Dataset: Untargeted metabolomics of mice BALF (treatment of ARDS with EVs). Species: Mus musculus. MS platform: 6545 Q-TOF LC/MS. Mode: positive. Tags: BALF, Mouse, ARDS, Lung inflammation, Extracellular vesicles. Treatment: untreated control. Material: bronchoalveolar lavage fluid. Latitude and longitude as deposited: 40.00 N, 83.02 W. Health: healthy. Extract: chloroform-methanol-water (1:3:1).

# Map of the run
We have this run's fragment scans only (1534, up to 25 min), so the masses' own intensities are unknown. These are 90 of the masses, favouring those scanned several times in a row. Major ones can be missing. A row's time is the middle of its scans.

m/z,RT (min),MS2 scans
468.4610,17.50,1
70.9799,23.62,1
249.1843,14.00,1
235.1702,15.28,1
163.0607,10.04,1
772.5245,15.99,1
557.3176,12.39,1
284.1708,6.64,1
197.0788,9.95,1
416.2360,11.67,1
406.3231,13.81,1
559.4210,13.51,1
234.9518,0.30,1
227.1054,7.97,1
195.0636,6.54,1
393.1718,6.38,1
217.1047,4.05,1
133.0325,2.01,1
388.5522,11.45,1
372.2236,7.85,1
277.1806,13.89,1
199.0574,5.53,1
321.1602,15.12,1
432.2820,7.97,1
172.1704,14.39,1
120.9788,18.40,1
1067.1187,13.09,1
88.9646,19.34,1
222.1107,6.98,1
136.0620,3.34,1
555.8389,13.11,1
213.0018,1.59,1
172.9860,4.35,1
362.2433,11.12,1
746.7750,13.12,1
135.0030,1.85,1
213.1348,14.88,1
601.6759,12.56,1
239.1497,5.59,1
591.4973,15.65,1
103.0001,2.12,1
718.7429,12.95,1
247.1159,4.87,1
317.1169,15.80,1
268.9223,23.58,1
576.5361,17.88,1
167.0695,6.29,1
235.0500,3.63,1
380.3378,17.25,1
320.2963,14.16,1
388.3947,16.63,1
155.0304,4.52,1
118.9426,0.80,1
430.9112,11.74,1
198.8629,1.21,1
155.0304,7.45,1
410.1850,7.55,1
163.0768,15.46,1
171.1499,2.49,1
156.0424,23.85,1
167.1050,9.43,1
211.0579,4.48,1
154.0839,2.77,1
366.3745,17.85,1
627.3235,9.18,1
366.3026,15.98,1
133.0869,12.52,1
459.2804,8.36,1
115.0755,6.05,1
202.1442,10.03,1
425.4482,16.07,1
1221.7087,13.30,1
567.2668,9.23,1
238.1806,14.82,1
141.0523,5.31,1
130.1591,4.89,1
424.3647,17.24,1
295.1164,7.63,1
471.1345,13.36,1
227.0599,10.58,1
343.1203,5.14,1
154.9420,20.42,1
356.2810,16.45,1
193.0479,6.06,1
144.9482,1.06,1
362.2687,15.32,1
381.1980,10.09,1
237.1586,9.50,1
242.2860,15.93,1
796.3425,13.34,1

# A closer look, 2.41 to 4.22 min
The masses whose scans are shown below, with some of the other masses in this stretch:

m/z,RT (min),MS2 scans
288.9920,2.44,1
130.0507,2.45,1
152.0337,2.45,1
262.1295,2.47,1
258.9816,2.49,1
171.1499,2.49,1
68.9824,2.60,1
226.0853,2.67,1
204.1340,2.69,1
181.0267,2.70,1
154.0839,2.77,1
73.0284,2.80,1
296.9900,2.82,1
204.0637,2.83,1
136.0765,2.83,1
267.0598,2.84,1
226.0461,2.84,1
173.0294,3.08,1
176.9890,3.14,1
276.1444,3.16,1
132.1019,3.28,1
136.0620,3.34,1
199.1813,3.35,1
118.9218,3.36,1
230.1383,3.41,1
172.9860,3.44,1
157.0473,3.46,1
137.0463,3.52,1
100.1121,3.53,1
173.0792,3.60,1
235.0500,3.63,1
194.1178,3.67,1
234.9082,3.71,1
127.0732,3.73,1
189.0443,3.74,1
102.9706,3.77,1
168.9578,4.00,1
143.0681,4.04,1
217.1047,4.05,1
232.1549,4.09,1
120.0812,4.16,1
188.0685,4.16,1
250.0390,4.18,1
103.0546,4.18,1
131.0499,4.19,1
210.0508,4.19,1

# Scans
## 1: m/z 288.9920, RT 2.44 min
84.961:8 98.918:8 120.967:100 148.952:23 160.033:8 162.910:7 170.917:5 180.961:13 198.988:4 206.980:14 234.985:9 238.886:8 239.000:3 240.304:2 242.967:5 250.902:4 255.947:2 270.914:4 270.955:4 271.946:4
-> Reads as inorganic or metal-containing ion. Confidence 0.65.

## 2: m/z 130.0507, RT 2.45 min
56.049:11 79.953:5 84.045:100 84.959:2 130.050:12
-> Mass differences fit CH2O2 to 84.045, C2H2O3 to 56.049. C5H8NO3+; most likely C5H7NO3 as [M+H]+. No structure assigned. Confidence 0.80.
Chance of each structure for C5H7NO3 [M+H]+: Pyroglutamic acid, O=C1CCC(C(=O)O)N1 34%; 4-Oxoproline, O=C1CNC(C(=O)O)C1 8%; 3-methyl-4-oxoazetidine-2-carboxylic acid, CC1C(=O)NC1C(=O)O 7%; none of these 51%

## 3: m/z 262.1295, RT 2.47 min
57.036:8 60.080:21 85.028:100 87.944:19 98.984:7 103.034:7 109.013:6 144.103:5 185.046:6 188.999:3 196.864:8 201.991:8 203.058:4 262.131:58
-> Fragments are those of a acylcarnitine. Mass fits CAR 4:1;O2, C11H19NO6, as [M+H]+. Only the carbons, unsaturation and extra oxygens of the chain are known.

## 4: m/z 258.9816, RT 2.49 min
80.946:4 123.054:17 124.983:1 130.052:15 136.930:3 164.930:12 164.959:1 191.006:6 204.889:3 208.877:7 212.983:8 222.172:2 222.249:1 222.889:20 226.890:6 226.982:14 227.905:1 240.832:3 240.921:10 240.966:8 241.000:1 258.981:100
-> Reads as inorganic or metal-containing ion. Confidence 0.65.

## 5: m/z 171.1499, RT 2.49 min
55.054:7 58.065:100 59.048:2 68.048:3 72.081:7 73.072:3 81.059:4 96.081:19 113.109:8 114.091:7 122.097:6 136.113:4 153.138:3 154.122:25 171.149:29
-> C9H19N2O+; most likely C9H18N2O as [M+H]+. No structure assigned. Confidence 0.97.
Chance of each structure for C9H18N2O [M+H]+: CC1(C)CC(=NO)CC(C)(C)N1 38%; none of these 62%

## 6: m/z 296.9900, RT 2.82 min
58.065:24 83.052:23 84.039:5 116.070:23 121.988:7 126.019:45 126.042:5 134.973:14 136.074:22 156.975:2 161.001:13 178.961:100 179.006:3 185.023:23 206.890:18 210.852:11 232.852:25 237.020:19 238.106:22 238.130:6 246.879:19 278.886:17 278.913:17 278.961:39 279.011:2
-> Unassigned.

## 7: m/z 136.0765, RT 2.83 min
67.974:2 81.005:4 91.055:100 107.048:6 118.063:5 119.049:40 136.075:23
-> The ion is C8H10NO+. Confidence 1.00.

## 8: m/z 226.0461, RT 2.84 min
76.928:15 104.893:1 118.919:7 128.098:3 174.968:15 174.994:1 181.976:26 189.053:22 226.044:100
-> Reads as inorganic or metal-containing ion. Confidence 0.65.

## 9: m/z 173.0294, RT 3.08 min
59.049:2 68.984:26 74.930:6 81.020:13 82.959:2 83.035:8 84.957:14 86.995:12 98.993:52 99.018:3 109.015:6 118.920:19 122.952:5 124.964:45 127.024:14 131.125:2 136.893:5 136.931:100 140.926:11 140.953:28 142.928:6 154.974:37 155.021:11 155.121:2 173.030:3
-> Reads as inorganic or metal-containing ion. Confidence 0.80.

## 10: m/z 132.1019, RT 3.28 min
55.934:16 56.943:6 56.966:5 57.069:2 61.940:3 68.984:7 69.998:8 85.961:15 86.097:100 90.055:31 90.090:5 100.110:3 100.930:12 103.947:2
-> Mass differences fit C3H6 to 90.055, CH2O2 to 86.097. Ion formula probably C6H14NO2+. Confidence 0.70. Likely class: Carboxylic acids and derivatives.

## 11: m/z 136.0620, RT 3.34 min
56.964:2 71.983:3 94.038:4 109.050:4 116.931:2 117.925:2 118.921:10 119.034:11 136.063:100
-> Mass differences fit NH3 to 119.034, HCN to 109.050. The ion is C5H6N5+.

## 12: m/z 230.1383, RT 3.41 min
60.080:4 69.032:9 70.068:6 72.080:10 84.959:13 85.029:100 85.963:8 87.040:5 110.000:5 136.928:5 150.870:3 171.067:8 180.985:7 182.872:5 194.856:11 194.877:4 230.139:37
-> Lipid: CAR 4:1 (C11H19NO4, [M+H]+). Double-bond position and branching are not determined.

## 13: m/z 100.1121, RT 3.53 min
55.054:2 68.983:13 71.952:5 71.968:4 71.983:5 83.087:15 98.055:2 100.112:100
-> Mass differences fit C2H7N to 55.054. The ion is C6H14N+. This scan alone may not settle the call.

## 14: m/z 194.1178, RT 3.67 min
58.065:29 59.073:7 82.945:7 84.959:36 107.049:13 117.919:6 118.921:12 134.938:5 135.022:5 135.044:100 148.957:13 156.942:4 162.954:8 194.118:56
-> The ion is C11H16NO2+. Confidence 1.00.
Chance of each structure for C11H16NO2 [M]+: (4-carboxyphenyl)methyl-trimethylazanium, C[N+](C)(C)Cc1ccc(C(=O)O)cc1 52%; (3-carboxyphenyl)methyl-trimethylazanium, C[N+](C)(C)Cc1cccc(C(=O)O)c1 5%; none of these 43%

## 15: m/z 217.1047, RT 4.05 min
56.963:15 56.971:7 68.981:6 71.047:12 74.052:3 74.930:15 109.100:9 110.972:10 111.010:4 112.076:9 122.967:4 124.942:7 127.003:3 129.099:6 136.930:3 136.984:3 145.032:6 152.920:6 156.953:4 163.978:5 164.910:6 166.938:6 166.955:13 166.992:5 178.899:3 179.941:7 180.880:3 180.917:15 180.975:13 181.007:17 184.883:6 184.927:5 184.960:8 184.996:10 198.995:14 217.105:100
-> Mass differences fit C6H10O4 to 71.047.

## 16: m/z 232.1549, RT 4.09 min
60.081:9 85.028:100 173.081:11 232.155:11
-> Lipid: CAR 4:0 (C11H21NO4, [M+H]+). The spectrum gives chain length, not branching or attachment site.

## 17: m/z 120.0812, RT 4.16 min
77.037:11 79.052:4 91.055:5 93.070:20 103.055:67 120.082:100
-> The ion is C8H10N+. Confidence 1.00.

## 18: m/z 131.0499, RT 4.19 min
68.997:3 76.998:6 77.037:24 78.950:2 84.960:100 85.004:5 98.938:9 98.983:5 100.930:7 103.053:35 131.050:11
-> Mass differences fit CO to 103.053. The ion is C9H7O+. Another ion of the same compound would help confirm this. Much of the strong signal is not assigned to this ion.

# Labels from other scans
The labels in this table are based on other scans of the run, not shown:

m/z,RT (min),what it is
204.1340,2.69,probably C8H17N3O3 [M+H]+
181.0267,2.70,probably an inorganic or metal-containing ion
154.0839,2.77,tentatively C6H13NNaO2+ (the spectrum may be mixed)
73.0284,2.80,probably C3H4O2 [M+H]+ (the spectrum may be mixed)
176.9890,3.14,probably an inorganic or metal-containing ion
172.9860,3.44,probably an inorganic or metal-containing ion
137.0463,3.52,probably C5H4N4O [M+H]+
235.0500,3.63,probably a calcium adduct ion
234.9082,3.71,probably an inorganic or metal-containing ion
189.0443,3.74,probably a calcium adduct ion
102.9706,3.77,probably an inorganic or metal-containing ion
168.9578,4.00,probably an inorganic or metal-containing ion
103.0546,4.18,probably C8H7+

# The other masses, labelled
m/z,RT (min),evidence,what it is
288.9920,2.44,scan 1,probably an inorganic or metal-containing ion
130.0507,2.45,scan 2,probably C5H7NO3 [M+H]+
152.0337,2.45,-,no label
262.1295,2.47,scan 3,"CAR 4:1;O2, C11H19NO6 [M+H]+"
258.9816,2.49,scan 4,probably an inorganic or metal-containing ion
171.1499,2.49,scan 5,probably C9H18N2O [M+H]+
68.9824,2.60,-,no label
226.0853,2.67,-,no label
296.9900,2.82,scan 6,no label
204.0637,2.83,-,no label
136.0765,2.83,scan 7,C8H10NO+
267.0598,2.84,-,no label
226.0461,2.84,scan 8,probably an inorganic or metal-containing ion
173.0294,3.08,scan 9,probably an inorganic or metal-containing ion
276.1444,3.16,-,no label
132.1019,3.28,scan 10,tentatively C6H14NO2+
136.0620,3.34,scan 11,probably C5H6N5+
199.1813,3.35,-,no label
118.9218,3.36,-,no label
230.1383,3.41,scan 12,"CAR 4:1, C11H19NO4 [M+H]+"
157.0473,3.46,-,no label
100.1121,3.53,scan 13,probably C6H14N+
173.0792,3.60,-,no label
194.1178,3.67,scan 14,C11H16NO2+
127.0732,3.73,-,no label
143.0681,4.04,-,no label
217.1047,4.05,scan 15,no label
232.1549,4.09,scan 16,"CAR 4:0, C11H21NO4 [M+H]+"
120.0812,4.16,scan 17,C8H10N+
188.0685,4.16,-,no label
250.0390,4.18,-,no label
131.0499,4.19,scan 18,probably C9H7O+ (the spectrum may be mixed)
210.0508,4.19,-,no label